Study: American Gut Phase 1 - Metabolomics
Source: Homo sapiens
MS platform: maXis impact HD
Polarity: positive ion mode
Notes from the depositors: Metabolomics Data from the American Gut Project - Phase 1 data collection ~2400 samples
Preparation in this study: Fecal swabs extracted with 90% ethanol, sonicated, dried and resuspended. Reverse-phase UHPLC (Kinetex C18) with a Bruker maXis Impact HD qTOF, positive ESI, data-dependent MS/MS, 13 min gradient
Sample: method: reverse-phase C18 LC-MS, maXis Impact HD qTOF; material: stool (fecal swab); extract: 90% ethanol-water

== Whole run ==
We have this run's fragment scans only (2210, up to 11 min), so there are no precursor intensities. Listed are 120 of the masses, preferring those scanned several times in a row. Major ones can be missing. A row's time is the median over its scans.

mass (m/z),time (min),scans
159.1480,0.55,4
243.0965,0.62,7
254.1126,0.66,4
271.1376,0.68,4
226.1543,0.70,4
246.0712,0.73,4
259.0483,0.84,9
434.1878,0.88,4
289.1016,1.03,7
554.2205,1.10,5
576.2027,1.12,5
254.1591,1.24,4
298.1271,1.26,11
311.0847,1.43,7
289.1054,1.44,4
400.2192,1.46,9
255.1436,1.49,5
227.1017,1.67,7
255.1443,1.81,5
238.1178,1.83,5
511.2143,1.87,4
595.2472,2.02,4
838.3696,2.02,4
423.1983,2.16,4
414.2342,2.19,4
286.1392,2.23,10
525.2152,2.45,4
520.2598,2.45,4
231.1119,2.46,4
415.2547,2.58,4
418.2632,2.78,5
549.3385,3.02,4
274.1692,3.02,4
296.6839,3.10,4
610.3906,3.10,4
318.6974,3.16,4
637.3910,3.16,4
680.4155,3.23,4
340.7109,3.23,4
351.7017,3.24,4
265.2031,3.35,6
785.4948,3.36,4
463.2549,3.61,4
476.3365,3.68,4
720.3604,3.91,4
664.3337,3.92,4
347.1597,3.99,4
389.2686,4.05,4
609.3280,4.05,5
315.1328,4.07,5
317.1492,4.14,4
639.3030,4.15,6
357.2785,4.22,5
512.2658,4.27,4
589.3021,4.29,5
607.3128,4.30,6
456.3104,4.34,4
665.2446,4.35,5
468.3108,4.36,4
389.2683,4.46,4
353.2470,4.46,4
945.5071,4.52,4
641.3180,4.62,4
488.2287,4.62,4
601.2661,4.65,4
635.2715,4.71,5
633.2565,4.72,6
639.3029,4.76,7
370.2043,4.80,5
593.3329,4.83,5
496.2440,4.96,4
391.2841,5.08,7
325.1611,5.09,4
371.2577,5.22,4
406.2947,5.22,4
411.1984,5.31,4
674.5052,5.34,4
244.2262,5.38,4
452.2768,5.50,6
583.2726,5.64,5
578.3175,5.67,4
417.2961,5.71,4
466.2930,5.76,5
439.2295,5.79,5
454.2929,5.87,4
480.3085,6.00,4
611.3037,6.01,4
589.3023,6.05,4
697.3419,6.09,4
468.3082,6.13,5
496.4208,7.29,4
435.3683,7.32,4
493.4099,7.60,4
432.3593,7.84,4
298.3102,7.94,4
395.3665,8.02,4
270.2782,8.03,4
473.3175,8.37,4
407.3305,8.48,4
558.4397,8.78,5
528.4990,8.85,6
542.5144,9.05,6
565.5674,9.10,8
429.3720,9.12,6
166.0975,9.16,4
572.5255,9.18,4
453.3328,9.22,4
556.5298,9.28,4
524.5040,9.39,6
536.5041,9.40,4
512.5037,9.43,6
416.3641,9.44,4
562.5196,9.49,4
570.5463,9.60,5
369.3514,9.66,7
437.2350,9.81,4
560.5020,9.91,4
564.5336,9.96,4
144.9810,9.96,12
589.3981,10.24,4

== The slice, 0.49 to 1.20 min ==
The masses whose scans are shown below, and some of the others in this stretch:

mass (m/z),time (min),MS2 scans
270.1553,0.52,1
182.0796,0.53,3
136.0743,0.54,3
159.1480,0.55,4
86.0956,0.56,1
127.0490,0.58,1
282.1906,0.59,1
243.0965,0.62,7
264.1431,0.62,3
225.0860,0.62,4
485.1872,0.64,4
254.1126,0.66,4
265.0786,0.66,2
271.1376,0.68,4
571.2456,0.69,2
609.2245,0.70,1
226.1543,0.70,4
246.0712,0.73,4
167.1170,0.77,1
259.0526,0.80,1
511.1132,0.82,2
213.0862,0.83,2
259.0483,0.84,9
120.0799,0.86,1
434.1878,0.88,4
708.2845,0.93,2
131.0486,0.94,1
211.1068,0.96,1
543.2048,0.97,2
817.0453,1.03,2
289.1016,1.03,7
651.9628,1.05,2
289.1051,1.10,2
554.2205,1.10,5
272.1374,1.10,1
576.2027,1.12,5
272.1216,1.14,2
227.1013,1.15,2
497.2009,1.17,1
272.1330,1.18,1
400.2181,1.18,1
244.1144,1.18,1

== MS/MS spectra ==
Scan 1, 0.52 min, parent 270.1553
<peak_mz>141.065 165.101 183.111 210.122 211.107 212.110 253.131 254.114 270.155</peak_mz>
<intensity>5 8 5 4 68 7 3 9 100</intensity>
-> C11H20N5O3+; most likely C11H19N5O3 as [M+H]+. No structure assigned. Confidence 0.96. Class: Carboxylic acids and derivatives.
Chance of each structure for C11H19N5O3 [M+H]+: N=C(N)NCCCC1NC(=O)C2CC(O)CN2C1=O (in silico) (0.15); NC(N)=NCCCC1NC2CCC(C(=O)O)N2C1=O (in silico) (0.03); other (0.82)
Peak formulas, by exact mass: 270.155 precursor; 211.107 C10H15N2O3+ loss of CH5N3; 210.122 C10H16N3O2+ loss of CH4N2O; 183.111 C9H15N2O2+ loss of C2H5N3O; 165.101 C9H13N2O+ loss of C2H7N3O2; 141.065 C6H9N2O2+ loss of C5H11N3O

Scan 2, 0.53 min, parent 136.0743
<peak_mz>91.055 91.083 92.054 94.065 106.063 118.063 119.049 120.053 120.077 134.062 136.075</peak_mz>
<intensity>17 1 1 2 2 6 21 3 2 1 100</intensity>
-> The ion is C8H10NO+. May be an in-source fragment. Confidence 1.00.
Peak formulas, by exact mass: 136.075 precursor; 119.049 C8H7O+ loss of NH3; 106.063 C7H8N+ loss of CH2O; 94.065 C6H8N+ loss of C2H2O; 91.055 C7H7+ loss of CH3NO

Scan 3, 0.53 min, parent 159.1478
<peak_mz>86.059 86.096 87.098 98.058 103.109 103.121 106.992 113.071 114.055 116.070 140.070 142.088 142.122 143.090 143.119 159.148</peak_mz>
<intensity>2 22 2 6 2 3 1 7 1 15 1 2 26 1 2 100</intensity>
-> C8H19N2O+; most likely C8H18N2O as [M+H]+. No structure assigned. A better scan would help confirm this. Confidence 0.78.
Peak formulas, by exact mass: 159.148 precursor; 142.122 C8H16NO+ loss of NH3; 86.096 C5H12N+ loss of C3H7NO; 86.059 C4H8NO+ loss of C4H11N

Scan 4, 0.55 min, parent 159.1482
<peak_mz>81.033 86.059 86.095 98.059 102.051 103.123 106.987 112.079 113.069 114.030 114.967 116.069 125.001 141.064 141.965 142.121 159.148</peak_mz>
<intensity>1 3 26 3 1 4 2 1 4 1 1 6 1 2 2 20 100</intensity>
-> C8H19N2O+; most likely C8H18N2O as [M+H]+. No structure assigned. A better scan would help confirm this. Confidence 0.81.
Peak formulas, by exact mass: 159.148 precursor; 142.121 C8H16NO+ loss of NH3; 103.123 C5H15N2+ loss of C3H4O; 86.095 C5H12N+ loss of C3H7NO; 86.059 C4H8NO+ loss of C4H11N; 81.033 C5H5O+

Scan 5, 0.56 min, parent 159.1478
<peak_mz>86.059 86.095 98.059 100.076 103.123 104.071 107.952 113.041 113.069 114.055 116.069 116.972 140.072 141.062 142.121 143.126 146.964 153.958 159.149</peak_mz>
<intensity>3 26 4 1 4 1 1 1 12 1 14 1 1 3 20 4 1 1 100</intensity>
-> Tentative composition C8H19N2O+. A better scan would help confirm this. Confidence 0.73.
Peak formulas, by exact mass: 159.149 precursor; 142.121 C8H16NO+ loss of NH3; 103.123 C5H15N2+ loss of C3H4O; 100.076 C5H10NO+ loss of C3H9N; 86.095 C5H12N+ loss of C3H7NO; 86.059 C4H8NO+ loss of C4H11N

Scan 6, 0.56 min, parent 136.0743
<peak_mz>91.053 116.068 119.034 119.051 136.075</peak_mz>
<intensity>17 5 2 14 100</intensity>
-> Tentative composition C8H10NO+. A better scan would help confirm this.

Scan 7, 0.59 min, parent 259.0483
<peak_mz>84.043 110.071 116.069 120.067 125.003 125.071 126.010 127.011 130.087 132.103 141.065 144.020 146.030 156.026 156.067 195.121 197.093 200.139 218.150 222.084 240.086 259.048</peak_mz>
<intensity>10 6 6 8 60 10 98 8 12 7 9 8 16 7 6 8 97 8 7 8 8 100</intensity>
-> C8H11N4O4S+; most likely C8H10N4O4S as [M+H]+. No structure assigned. A better scan would help confirm this. Confidence 0.74.
Chance of each structure for C8H10N4O4S [M+H]+: CON=C(C(=O)NCC(=O)O)c1csc(N)n1 (in silico) (0.14); other (0.86)
Peak formulas, by exact mass: 259.048 precursor; 141.065 C6H9N2O2+ loss of C2H2N2O2S; 126.010 C4H4N3S+ loss of C4H7NO4; 125.071 C6H9N2O+ loss of C2H2N2O3S; 125.003 C4H3N3S+•; 116.069 C5H10NO2+ loss of C3HN3O2S; 110.071 C5H8N3+ loss of C3H3NO4S; 84.043 C4H6NO+ loss of C4H5N3O3S

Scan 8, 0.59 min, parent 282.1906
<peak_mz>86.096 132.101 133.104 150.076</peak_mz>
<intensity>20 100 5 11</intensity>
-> C12H28NO6+; most likely C12H27NO6 as [M+H]+. No structure assigned. Confidence 0.93.
Chance of each structure for C12H27NO6 [M+H]+: OCCOCCOCCOCCN(CCO)CCO (0.12); OCCOCCNCCOCCOCCOCCO (0.06); other (0.82)
Peak formulas, by exact mass: 150.076 C5H12NO4+ loss of C7H16O2; 132.101 C6H14NO2+ loss of C6H14O4; 86.096 C5H12N+ loss of C7H16O6

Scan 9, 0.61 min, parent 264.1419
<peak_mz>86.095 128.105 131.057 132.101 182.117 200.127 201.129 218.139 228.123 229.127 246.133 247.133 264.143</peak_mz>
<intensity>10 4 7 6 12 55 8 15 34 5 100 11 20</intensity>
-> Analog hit: a known compound | CC(C)CC(NC(C=O)C(O)C(O)C(O)CO)C(=O)O | [M+H]+ | delta -30.0106 | -CH2O. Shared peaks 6, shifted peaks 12. Likely C11H21NO6, observed as [M+H]+. Treat the relationship as a lead only.
Peak formulas, by exact mass: 264.143 precursor; 246.133 C11H20NO5+ loss of H2O; 228.123 C11H18NO4+ loss of 2 H2O; 218.139 C10H20NO4+ loss of CH2O2; 200.127 C10H18NO3+ loss of CH2O2 + H2O; 182.117 C10H16NO2+; 132.101 C6H14NO2+ loss of C5H8O4; 128.105 C7H14NO+ loss of C4H8O5; 86.095 C5H12N+ loss of C6H10O6

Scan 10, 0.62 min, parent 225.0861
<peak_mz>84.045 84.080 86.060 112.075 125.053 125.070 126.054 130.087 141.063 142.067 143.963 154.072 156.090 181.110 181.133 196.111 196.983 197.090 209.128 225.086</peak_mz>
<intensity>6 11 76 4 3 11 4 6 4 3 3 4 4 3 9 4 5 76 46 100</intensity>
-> Tentative composition C10H13N2O4+. Confidence 0.68.
Chance of each structure for C10H12N2O4 [M+H]+: O=C1CC2C(=O)N3CC(O)CC3C(=O)N2C1 (0.20); O=C1C2CCC(=O)N2C(=O)C2CC(O)CN12 (in silico) (0.06); other (0.74)
Peak formulas, by exact mass: 225.086 precursor; 197.090 C9H13N2O3+ loss of CO; 126.054 C6H8NO2+ loss of C4H5NO2; 125.070 C6H9N2O+ loss of C4H4O3; 112.075 C6H10NO+ loss of C4H3NO3; 86.060 C4H8NO+ loss of C6H5NO3; 84.080 C5H10N+ loss of C5H3NO4

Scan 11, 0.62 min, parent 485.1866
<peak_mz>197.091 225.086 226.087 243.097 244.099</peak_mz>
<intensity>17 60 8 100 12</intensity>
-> The ion is C20H29N4O10+. Confidence 0.99.
Peak formulas, by exact mass: 243.097 C10H15N2O5+; 225.086 C10H13N2O4+; 197.091 C9H13N2O3+

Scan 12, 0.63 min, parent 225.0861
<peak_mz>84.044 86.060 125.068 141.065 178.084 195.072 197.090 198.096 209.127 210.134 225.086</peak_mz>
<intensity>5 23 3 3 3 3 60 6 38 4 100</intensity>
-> The ion is C10H13N2O4+. Confidence 0.98. Class: Carboxylic acids and derivatives. A better scan would help confirm this.
Chance of each structure: O=C(O)CCC1NC(=O)C2CC(O)CN2C1=O as [M+H-H2O]+ (in silico) (0.16); O=C1CC2C(=O)N3CC(O)CC3C(=O)N2C1 as [M+H]+ (0.05); other (0.79)
Peak formulas, by exact mass: 225.086 precursor; 197.090 C9H13N2O3+ loss of CO; 141.065 C6H9N2O2+ loss of C4H4O2; 86.060 C4H8NO+ loss of C6H5NO3; 84.044 C4H6NO+ loss of C6H7NO3

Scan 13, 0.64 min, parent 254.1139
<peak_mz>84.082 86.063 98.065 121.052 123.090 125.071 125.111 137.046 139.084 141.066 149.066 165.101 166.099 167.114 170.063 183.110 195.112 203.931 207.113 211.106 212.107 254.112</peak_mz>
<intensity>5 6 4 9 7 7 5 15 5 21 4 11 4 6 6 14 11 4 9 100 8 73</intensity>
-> Tentative composition C11H16N3O4+. Confidence 0.68.
Peak formulas, by exact mass: 254.112 precursor; 211.106 C10H15N2O3+ loss of HNCO; 195.112 C10H15N2O2+ loss of CHNO2; 183.110 C9H15N2O2+ loss of C2HNO2; 165.101 C9H13N2O+ loss of C2H3NO3; 137.046 C7H7NO2+•; 125.071 C6H9N2O+ loss of C5H7NO3; 123.090 C7H11N2+ loss of C4H5NO4

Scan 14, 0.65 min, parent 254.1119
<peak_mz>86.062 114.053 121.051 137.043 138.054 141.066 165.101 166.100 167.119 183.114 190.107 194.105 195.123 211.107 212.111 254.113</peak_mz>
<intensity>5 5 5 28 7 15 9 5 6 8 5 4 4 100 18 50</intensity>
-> Candidate ion formulas, none certain: C11H16N3O4+, score 0.08.

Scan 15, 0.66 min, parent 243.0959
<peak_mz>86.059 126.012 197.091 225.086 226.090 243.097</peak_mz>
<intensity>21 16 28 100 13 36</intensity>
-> C10H15N2O5+; most likely C10H14N2O5 as [M+H]+. No structure assigned. Confidence 0.97. Class: Carboxylic acids and derivatives.
Chance of each structure for C10H14N2O5 [M+H]+: O=C(O)CCC1NC(=O)C2CC(O)CN2C1=O (in silico) (0.21); other (0.79)
Peak formulas, by exact mass: 243.097 precursor; 225.086 C10H13N2O4+ loss of H2O; 197.091 C9H13N2O3+ loss of CH2O2; 86.059 C4H8NO+ loss of C6H7NO4

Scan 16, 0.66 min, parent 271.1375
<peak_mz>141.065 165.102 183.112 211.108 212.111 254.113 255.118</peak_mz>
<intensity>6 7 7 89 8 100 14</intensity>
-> Candidate ion formulas, none certain: C11H19N4O4+, score 0.82. Top candidate: [M+H]+ of C11H18N4O4. If C11H19N4O4+: peaks explained: 254.113 C11H16N3O4+, 211.108 C10H15N2O3+, 183.112 C9H15N2O2+, 165.102 C9H13N2O+, 141.065 C6H9N2O2+.

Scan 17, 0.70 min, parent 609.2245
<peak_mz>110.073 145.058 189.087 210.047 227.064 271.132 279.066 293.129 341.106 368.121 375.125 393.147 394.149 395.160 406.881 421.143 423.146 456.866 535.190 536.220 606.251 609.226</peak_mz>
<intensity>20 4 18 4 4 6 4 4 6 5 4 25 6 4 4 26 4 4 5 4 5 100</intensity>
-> Candidate ion formulas, none certain: C23H37N4O15+, score 0.20.

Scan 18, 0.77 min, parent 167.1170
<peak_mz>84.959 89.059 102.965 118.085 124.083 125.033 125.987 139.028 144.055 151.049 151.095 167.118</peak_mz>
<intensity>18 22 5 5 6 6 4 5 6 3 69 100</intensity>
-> Unknown.

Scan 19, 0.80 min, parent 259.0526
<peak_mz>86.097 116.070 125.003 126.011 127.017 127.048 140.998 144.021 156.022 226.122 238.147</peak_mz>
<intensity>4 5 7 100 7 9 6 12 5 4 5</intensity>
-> Candidate ion formulas, none certain: C10H12FN2O3S+, score 0.11.

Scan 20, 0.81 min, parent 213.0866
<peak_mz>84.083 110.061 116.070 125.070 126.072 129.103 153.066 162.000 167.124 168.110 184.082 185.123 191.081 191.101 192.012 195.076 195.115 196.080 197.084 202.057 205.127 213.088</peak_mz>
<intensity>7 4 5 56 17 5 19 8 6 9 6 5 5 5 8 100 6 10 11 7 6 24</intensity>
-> C9H13N2O4+; most likely C9H12N2O4 as [M+H]+. No structure assigned. Confidence 0.95.
Peak formulas, by exact mass: 195.076 C9H11N2O3+ loss of H2O; 125.070 C6H9N2O+ loss of C3H4O3; 116.070 C5H10NO2+ loss of C4H3NO2

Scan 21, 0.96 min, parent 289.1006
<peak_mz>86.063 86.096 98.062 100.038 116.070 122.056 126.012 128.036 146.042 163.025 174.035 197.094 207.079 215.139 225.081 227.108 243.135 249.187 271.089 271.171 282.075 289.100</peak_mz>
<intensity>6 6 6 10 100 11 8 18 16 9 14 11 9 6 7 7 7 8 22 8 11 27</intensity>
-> Candidate ion formulas, none certain: C15H17N2O2S+, score 0.67. Top candidate: [M+H]+ of C15H16N2O2S. If C15H17N2O2S+: fragments: 271.089 C15H15N2OS+, 207.079 C15H11O+, 197.094 C14H13O+, 174.035 C10H8NS+, 116.070 C5H10NO2+, 100.038 C4H6NO2+, 86.096 C5H12N+. Neutral losses: H2O to 271.089.

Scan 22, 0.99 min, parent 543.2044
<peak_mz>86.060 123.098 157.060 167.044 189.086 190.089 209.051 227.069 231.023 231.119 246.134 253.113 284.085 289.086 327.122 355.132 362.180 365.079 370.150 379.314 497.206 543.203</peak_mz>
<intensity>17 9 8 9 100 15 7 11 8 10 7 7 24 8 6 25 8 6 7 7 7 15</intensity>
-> Small ions: 86.060 C4H8NO+.

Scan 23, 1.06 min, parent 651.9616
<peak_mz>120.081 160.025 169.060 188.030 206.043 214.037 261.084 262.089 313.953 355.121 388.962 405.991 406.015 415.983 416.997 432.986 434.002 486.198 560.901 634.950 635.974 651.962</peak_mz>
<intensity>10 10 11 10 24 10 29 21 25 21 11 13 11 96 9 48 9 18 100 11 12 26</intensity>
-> Small ions: 120.081 C8H10N+.

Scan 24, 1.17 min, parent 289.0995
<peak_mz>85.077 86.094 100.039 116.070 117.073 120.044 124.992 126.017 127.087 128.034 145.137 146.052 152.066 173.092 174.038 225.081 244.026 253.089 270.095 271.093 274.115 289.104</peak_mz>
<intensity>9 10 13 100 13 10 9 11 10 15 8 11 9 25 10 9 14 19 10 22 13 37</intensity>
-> Small ions: 127.087 C6H11N2O+, 116.070 C5H10NO2+, 100.039 C4H6NO2+, 85.077 C4H9N2+.

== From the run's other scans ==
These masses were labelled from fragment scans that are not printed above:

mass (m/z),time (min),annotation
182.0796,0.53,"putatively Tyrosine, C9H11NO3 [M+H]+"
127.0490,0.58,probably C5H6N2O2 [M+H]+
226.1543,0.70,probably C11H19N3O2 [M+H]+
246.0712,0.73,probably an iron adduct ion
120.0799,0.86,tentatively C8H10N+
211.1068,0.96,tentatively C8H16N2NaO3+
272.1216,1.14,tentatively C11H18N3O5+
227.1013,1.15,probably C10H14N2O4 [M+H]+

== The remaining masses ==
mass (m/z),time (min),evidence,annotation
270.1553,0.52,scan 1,probably C11H19N5O3 [M+H]+
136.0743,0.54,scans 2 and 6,C8H10NO+
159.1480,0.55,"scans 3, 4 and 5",probably C8H18N2O [M+H]+
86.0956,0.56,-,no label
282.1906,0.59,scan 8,probably C12H27NO6 [M+H]+
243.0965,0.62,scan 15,probably C10H14N2O5 [M+H]+
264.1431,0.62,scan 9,probably C11H21NO6 [M+H]+
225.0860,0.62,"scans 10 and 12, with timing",probably [M+H-H2O]+ of the molecule that gives 243.0965 (C10H14N2O5)
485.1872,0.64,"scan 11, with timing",probably [2M+H]+ of the molecule that gives 243.0965 (C10H14N2O5)
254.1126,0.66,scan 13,tentatively C11H16N3O4+
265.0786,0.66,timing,probably [M+Na]+ of the molecule that gives 243.0965 (C10H14N2O5)
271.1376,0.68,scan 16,no label
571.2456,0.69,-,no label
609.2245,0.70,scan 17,no label
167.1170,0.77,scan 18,no label
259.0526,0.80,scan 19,no label
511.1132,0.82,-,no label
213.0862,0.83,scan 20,probably C9H12N2O4 [M+H]+
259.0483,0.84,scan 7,probably C8H10N4O4S [M+H]+
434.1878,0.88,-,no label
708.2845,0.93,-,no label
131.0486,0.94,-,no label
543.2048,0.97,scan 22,no label
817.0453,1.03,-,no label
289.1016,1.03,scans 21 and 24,no label
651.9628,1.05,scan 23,no label
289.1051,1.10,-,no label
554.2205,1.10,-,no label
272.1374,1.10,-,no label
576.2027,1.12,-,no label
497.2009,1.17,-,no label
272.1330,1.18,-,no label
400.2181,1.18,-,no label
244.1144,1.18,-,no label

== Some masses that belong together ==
- At 0.62 min, 4 masses probably come from one molecule, C10H14N2O5: 243.0965 [M+H]+, 265.0786 [M+Na]+, 225.0860 [M+H-H2O]+ and 485.1872 [2M+H]+.